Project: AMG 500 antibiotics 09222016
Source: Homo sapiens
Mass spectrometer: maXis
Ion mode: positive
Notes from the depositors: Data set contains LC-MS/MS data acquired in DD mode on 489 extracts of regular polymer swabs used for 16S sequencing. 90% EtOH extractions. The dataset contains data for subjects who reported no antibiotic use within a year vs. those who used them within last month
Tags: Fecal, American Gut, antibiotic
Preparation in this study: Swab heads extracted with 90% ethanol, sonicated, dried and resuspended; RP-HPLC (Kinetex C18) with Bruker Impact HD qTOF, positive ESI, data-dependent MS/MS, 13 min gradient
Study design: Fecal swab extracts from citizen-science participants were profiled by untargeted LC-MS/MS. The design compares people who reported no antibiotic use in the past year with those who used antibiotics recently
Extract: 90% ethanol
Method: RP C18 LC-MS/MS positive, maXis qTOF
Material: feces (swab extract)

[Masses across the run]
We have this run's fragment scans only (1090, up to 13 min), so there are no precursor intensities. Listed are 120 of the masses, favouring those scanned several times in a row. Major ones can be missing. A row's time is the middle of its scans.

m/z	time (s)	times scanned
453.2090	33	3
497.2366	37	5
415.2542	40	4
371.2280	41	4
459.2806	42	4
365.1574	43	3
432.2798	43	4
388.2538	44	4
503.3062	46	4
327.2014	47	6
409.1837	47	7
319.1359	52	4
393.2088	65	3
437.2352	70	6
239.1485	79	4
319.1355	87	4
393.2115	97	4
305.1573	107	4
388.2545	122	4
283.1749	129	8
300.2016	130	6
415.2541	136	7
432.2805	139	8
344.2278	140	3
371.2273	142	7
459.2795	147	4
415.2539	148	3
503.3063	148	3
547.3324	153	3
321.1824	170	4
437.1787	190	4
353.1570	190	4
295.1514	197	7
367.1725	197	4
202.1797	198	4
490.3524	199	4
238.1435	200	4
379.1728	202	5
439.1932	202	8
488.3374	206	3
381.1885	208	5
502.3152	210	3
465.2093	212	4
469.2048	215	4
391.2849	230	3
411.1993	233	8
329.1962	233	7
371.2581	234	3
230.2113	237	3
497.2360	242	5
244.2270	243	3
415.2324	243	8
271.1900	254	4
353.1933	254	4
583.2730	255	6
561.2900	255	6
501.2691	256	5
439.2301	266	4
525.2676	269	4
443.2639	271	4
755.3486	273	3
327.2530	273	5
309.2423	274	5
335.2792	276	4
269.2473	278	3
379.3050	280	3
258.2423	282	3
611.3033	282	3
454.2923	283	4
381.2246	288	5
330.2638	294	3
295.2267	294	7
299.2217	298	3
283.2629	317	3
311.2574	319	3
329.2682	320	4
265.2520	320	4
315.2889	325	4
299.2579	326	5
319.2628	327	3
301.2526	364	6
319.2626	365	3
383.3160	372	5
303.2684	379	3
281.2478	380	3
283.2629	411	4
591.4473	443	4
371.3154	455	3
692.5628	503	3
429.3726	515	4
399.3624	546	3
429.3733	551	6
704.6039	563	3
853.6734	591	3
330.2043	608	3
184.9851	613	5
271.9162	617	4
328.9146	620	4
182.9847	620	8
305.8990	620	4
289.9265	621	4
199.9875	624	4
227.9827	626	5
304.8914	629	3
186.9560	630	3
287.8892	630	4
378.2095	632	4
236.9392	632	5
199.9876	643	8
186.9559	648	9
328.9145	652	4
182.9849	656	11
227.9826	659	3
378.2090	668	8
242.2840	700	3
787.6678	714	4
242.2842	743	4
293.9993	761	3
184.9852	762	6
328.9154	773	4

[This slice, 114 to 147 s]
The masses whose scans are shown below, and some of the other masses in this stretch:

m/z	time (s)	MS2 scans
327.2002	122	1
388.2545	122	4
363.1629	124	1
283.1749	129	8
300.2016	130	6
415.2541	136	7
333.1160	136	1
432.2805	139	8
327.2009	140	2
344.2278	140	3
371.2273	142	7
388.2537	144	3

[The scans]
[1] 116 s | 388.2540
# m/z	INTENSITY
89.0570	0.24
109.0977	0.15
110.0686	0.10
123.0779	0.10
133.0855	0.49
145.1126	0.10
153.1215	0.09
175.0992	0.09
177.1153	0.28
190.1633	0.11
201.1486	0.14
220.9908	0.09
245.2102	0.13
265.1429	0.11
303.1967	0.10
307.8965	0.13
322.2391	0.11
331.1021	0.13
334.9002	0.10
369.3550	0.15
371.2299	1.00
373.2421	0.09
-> Ion formula probably C16H38NO9+.

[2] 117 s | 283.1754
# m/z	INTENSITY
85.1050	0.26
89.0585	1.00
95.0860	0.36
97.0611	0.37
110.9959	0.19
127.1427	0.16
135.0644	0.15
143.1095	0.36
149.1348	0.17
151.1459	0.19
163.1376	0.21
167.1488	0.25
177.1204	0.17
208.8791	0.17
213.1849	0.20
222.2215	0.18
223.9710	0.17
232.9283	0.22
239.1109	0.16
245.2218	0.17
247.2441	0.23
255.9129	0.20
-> Composition C12H27O7+; not identified further. A better scan would help confirm this. Much of the strong signal is not assigned to this ion.

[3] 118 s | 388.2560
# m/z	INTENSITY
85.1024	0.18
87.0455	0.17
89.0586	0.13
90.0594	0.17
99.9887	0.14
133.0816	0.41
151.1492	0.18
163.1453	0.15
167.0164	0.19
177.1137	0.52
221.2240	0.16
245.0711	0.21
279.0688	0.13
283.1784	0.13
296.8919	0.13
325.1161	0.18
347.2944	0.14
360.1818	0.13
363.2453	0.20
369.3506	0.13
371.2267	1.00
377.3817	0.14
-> Ion formula probably C16H38NO9+. A better scan would help confirm this.

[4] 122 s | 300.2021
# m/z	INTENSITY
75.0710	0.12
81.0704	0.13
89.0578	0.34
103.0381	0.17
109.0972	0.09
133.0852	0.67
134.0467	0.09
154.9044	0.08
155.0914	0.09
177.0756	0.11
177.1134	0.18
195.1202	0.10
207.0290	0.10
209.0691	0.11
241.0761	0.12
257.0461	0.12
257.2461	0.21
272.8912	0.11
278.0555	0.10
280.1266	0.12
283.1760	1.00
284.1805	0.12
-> Ion formula probably C12H30NO7+. A better scan would help confirm this.

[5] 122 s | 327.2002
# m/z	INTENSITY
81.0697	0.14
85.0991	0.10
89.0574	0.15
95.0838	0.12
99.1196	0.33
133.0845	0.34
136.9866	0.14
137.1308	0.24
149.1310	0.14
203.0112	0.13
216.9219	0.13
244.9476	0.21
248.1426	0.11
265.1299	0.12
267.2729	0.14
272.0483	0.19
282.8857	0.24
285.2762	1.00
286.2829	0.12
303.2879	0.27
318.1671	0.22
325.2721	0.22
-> Composition C14H31O8+; not identified further. A better scan would help confirm this. Much of the strong signal is not assigned to this ion.

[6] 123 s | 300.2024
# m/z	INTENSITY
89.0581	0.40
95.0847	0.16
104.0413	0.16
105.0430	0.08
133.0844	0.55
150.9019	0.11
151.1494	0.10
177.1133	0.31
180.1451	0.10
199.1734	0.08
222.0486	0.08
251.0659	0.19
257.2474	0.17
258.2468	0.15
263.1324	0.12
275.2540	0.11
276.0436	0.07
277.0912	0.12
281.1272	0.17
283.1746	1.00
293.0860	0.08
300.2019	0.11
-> Ion formula probably C12H30NO7+. A better scan would help confirm this.

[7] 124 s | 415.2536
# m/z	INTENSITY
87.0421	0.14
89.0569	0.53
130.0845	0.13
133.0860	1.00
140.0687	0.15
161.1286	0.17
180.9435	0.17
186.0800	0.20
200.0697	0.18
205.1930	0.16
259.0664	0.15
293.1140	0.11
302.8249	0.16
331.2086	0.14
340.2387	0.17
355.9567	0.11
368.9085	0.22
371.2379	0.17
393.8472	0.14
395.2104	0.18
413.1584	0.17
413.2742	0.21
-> Tentatively Nonaethylene glycol, OCCOCCOCCOCCOCCOCCOCCOCCOCCO (C18H38O10, [M+H]+). Much of the strong signal is not assigned to this ion.

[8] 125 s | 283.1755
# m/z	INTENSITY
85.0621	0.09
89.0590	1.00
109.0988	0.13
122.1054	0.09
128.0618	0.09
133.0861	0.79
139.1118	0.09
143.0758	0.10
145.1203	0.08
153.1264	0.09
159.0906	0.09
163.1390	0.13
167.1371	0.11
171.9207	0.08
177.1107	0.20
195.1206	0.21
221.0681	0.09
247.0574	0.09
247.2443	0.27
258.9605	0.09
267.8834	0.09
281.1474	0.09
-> Tentatively Hexaethylene glycol, OCCOCCOCCOCCOCCOCCO (C12H26O7, [M+H]+).
Ranked candidates for C12H26O7 [M+H]+:
- Hexaethylene glycol, OCCOCCOCCOCCOCCOCCO (0.58)
- other (0.42)
Peaks:
- 89.0590 = C4H9O2+ (C8H18O5 lost)
- 133.0861 = C6H13O3+ (C6H14O4 lost)
- 139.1118 = C9H15O+
- 153.1264 = C10H17O+
- 177.1107 = C8H17O4+ (C4H10O3 lost)
- 195.1206 = C8H19O5+ (C4H8O2 lost)

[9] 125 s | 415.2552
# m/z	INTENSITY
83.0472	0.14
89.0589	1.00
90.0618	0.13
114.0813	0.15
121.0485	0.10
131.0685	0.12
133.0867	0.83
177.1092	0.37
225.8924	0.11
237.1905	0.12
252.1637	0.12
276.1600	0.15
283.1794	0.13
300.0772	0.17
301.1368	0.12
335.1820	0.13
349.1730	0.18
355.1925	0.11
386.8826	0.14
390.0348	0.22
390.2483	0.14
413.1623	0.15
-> Tentatively Nonaethylene glycol, OCCOCCOCCOCCOCCOCCOCCOCCOCCO (C18H38O10, [M+H]+). Much of the strong signal is not assigned to this ion.

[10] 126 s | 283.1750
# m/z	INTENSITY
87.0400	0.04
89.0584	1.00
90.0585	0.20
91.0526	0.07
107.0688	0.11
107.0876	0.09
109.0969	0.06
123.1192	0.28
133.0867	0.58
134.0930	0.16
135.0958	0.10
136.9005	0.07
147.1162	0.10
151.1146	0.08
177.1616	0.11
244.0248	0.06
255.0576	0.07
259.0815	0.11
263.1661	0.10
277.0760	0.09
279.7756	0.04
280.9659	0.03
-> Tentatively Hexaethylene glycol, OCCOCCOCCOCCOCCOCCO or a related isomer (C12H26O7, [M+H]+).

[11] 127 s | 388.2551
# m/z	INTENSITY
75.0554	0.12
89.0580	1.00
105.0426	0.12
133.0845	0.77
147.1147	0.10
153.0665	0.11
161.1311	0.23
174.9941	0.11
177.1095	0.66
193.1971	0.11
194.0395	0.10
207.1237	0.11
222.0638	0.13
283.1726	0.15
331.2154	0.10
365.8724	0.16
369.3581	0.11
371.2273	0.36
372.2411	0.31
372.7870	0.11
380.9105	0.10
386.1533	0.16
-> Ion formula probably C16H38NO9+. A better scan would help confirm this. Much of the strong signal is not assigned to this ion.

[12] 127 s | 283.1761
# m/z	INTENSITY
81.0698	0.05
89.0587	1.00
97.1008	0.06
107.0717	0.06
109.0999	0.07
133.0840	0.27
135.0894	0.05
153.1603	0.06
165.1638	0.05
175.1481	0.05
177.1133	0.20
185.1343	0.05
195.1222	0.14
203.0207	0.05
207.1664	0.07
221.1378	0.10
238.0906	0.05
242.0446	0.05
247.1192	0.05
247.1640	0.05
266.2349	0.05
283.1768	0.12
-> Tentatively Hexaethylene glycol, OCCOCCOCCOCCOCCOCCO (C12H26O7, [M+H]+).
Ranked candidates for C12H26O7 [M+H]+:
- Hexaethylene glycol, OCCOCCOCCOCCOCCOCCO (0.58)
- other (0.42)
Peaks:
- 81.0698 = C6H9+
- 89.0587 = C4H9O2+ (C8H18O5 lost)
- 97.1008 = C7H13+
- 109.0999 = C8H13+
- 195.1222 = C8H19O5+ (C4H8O2 lost)
- 221.1378 = C10H21O5+ (C2H6O2 lost)
- 283.1768 = C12H27O7+ precursor

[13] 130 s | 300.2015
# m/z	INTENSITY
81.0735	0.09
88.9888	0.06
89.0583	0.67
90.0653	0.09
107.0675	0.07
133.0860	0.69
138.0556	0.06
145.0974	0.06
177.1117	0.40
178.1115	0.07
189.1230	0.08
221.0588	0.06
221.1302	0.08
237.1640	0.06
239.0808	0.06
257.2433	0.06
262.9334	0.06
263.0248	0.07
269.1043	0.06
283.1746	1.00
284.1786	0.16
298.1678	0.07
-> Elutes with scan 8, and the two masses fit one molecule, C12H26O7, as [M+H]+ there and [M+NH4]+ here. Tentatively Hexaethylene glycol, OCCOCCOCCOCCOCCOCCO (C12H26O7, [M+NH4]+).
Ranked candidates for C12H26O7 [M+NH4]+:
- Hexaethylene glycol, OCCOCCOCCOCCOCCOCCO (0.58)
- other (0.42)
Peaks:
- 89.0583 = C4H9O2+
- 133.0860 = C6H13O3+
- 283.1746 = C12H27O7+ (NH3 lost)

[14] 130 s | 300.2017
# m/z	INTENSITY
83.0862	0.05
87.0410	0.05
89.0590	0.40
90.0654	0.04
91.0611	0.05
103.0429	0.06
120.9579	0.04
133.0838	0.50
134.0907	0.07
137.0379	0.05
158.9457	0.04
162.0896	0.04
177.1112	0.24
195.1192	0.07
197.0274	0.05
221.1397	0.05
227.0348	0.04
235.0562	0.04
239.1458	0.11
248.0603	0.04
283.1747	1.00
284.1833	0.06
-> Comes out with scan 8, and together they fit one molecule, C12H26O7, as [M+H]+ there and [M+NH4]+ here. Tentatively Hexaethylene glycol, OCCOCCOCCOCCOCCOCCO (C12H26O7, [M+NH4]+).
Ranked candidates for C12H26O7 [M+NH4]+:
- Hexaethylene glycol, OCCOCCOCCOCCOCCOCCO (0.58)
- other (0.42)
Peaks:
- 89.0590 = C4H9O2+
- 283.1747 = C12H27O7+ (NH3 lost)

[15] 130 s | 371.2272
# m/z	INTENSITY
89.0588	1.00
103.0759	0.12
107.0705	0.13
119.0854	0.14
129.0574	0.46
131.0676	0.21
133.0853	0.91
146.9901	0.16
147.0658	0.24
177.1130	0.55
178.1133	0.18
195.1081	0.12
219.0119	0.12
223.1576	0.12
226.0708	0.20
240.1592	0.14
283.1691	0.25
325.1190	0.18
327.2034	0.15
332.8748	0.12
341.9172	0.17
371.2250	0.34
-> Ion formula probably C16H35O9+.

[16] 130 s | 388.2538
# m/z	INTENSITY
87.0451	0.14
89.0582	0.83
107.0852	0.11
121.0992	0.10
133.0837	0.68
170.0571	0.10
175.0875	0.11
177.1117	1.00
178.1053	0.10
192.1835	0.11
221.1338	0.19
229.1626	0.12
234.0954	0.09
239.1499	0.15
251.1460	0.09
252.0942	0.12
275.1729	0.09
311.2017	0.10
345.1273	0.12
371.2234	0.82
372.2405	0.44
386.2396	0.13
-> [M+NH4]+ of C16H34O9, probably Octaethylene glycol, OCCOCCOCCOCCOCCOCCOCCOCCO.

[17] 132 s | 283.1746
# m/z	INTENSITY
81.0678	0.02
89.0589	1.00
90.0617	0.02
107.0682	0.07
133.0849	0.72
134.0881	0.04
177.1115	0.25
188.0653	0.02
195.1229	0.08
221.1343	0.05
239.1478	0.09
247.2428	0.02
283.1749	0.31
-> Putatively Hexaethylene glycol (C12H26O7, [M+H]+): OCCOCCOCCOCCOCCOCCO.
Peaks:
- 89.0589 = C4H9O2+ from *CCOCCO
- 133.0849 = C6H13O3+ from *CCOCCOCCO
- 177.1115 = C8H17O4+ from *CCOCCOCCOCCO
- 239.1478 = C10H23O6+ (C2H4O lost)
- 283.1749 = C12H27O7+ precursor

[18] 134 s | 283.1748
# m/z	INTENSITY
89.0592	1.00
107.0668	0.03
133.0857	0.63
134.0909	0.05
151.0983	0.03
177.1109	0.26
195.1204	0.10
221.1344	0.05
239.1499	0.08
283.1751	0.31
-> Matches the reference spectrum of Hexaethylene glycol. Formula C12H26O7, ion [M+H]+, structure OCCOCCOCCOCCOCCOCCO.
Peaks:
- 89.0592 = C4H9O2+ from *CCOCCO
- 133.0857 = C6H13O3+ from *CCOCCOCCO
- 177.1109 = C8H17O4+ from *CCOCCOCCOCCO
- 283.1751 = C12H27O7+ precursor

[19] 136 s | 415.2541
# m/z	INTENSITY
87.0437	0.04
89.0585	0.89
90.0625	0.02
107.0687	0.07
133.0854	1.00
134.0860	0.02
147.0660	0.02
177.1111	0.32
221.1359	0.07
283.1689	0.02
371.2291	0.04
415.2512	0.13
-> Neutral formula C18H38O10 ([M+H]+); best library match Nonaethylene glycol, SMILES OCCOCCOCCOCCOCCOCCOCCOCCOCCO. Isomers are not excluded.
Peaks:
- 87.0437 = C4H7O2+
- 89.0585 = C4H9O2+ from *CCOCCO
- 107.0687 = C4H11O3+ from *OCCOCCO
- 133.0854 = C6H13O3+ from *CCOCCOCCO
- 177.1111 = C8H17O4+ from *CCOCCOCCOCCO
- 415.2512 = C18H39O10+ precursor

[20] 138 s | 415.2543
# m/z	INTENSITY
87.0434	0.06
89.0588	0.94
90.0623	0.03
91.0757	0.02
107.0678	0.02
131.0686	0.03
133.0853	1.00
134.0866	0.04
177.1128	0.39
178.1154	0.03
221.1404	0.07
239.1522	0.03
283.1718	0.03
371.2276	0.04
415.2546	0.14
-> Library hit: Nonaethylene glycol; C18H38O10; [M+H]+; OCCOCCOCCOCCOCCOCCOCCOCCOCCO.
Peaks:
- 87.0434 = C4H7O2+
- 89.0588 = C4H9O2+ from *CCOCCO
- 91.0757 = C4H11O2+ from *CCOCCO
- 131.0686 = C6H11O3+
- 133.0853 = C6H13O3+ from *CCOCCOCCO
- 415.2546 = C18H39O10+ precursor

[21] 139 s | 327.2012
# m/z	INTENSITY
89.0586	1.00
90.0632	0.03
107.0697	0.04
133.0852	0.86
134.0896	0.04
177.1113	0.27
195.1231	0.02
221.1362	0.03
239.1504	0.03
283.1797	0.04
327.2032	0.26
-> Composition C14H31O8+; not identified further.
Peaks:
- 89.0586 = C4H9O2+
- 133.0852 = C6H13O3+ (C8H18O5 lost)
- 177.1113 = C8H17O4+ (C6H14O4 lost)
- 327.2032 = C14H31O8+ precursor

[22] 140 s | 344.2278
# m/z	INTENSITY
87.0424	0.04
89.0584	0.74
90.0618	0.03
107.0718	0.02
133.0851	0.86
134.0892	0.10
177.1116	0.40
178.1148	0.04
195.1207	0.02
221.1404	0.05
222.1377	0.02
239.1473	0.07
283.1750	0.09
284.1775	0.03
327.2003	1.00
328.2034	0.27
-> Tentatively heptaethylene glycol, OCCOCCOCCOCCOCCOCCOCCO (C14H30O8, [M+NH4]+).
Ranked candidates for C14H30O8 [M+NH4]+:
- heptaethylene glycol, OCCOCCOCCOCCOCCOCCOCCO (0.53)
- other (0.47)
Peaks:
- 89.0584 = C4H9O2+
- 133.0851 = C6H13O3+
- 177.1116 = C8H17O4+
- 239.1473 = C10H23O6+ (C4H11NO2 lost)
- 283.1750 = C12H27O7+ (C2H7NO lost)
- 327.2003 = C14H31O8+ (NH3 lost)

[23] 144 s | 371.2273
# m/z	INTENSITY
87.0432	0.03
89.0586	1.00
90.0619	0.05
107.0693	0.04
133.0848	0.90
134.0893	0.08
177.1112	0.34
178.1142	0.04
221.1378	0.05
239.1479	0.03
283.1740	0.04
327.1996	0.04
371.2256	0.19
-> Composition C16H35O9+; not identified further.
Peaks:
- 89.0586 = C4H9O2+
- 107.0693 = C4H11O3+
- 133.0848 = C6H13O3+
- 177.1112 = C8H17O4+ (C8H18O5 lost)
- 221.1378 = C10H21O5+ (C6H14O4 lost)
- 371.2256 = C16H35O9+ precursor

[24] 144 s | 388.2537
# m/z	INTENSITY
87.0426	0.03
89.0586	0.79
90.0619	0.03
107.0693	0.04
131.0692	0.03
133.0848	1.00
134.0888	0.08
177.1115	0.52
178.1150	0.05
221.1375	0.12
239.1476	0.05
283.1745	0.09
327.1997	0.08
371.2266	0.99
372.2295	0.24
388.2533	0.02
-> Octaethylene glycol, OCCOCCOCCOCCOCCOCCOCCOCCO; C16H34O9, [M+NH4]+. No standard was run.
Ranked candidates for C16H34O9 [M+NH4]+:
- Octaethylene glycol, OCCOCCOCCOCCOCCOCCOCCOCCO (0.90)
- other (0.10)
Peaks:
- 89.0586 = C4H9O2+ from *CCOCCO
- 133.0848 = C6H13O3+ from *CCOCCOCCO
- 177.1115 = C8H17O4+ from *CCOCCOCCOCCO
- 239.1476 = C10H23O6+ from *OCCOCCOCCOCCOCCO
- 283.1745 = C12H27O7+ from *OCCOCCOCCOCCOCCOCCO
- 327.1997 = C14H31O8+ from *OCCOCCOCCOCCOCCOCCOCCO
- 371.2266 = C16H35O9+ (NH3 lost)
- 388.2533 = C16H38NO9+ precursor

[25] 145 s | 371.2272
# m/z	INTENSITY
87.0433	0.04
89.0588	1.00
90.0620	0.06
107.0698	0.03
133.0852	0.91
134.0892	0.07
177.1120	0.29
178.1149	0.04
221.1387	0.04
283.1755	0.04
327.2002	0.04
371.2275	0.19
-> Appears at about the same time as scan 24, and the two masses fit one molecule, C16H34O9, as [M+NH4]+ there and [M+H]+ here. That would make the ion C16H35O9+.
Peaks:
- 87.0433 = C4H7O2+
- 89.0588 = C4H9O2+
- 133.0852 = C6H13O3+
- 177.1120 = C8H17O4+ (C8H18O5 lost)
- 327.2002 = C14H31O8+ (C2H4O lost)
- 371.2275 = C16H35O9+ precursor

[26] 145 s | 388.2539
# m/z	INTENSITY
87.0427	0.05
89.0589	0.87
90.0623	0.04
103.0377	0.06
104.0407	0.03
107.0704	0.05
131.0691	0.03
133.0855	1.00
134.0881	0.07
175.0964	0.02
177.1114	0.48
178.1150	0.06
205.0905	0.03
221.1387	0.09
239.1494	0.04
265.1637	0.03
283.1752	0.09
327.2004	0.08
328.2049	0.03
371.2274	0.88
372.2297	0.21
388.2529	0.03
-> Octaethylene glycol, OCCOCCOCCOCCOCCOCCOCCOCCO; C16H34O9, [M+NH4]+. No standard was run.
Ranked candidates for C16H34O9 [M+NH4]+:
- Octaethylene glycol, OCCOCCOCCOCCOCCOCCOCCOCCO (0.90)
- other (0.10)
Peaks:
- 87.0427 = C4H7O2+
- 89.0589 = C4H9O2+ from *CCOCCO
- 103.0377 = C4H7O3+
- 107.0704 = C4H11O3+ from *OCCOCCO
- 133.0855 = C6H13O3+ from *CCOCCOCCO
- 177.1114 = C8H17O4+ from *CCOCCOCCOCCO
- 327.2004 = C14H31O8+ from *OCCOCCOCCOCCOCCOCCOCCO
- 371.2274 = C16H35O9+ (NH3 lost)
- 388.2529 = C16H38NO9+ precursor

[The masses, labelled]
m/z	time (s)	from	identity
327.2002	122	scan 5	probably C14H31O8+ (the spectrum may be mixed), in a PEG-type series, so probably a contaminant
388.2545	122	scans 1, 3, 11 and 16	likely Octaethylene glycol, C16H34O9 [M+NH4]+, usually a lab contaminant
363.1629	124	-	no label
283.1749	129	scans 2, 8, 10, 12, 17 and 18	putatively Hexaethylene glycol, C12H26O7 [M+H]+, usually a lab contaminant
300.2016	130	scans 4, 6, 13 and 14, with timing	probably [M+NH4]+ of the molecule that gives 283.1749 (putatively Hexaethylene glycol), usually a lab contaminant
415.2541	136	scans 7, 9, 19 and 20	putatively Nonaethylene glycol, C18H38O10 [M+H]+, usually a lab contaminant
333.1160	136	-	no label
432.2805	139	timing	probably [M+NH4]+ of the molecule that gives 415.2541 (putatively Nonaethylene glycol), usually a lab contaminant
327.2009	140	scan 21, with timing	probably [M+H]+ of the molecule that gives 344.2278 (tentatively heptaethylene glycol), usually a lab contaminant
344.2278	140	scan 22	tentatively heptaethylene glycol, C14H30O8 [M+NH4]+, usually a lab contaminant
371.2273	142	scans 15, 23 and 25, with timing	probably [M+H]+ of the molecule that gives 388.2537 (Octaethylene glycol), usually a lab contaminant
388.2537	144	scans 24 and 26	Octaethylene glycol, C16H34O9 [M+NH4]+, usually a lab contaminant

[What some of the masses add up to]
- At 129 s, 2 masses probably come from one molecule, putatively Hexaethylene glycol (C12H26O7), usually a lab contaminant: 283.1749 [M+H]+ and 300.2016 [M+NH4]+.
- At 136 s, 2 masses probably come from one molecule, putatively Nonaethylene glycol (C18H38O10), usually a lab contaminant: 415.2541 [M+H]+ and 432.2805 [M+NH4]+.
- At 140 s, 2 masses probably come from one molecule, tentatively heptaethylene glycol (C14H30O8), usually a lab contaminant: 344.2278 [M+NH4]+ and 327.2009 [M+H]+.
- At 144 s, 2 masses probably come from one molecule, Octaethylene glycol (C16H34O9), usually a lab contaminant: 388.2537 [M+NH4]+ and 371.2273 [M+H]+.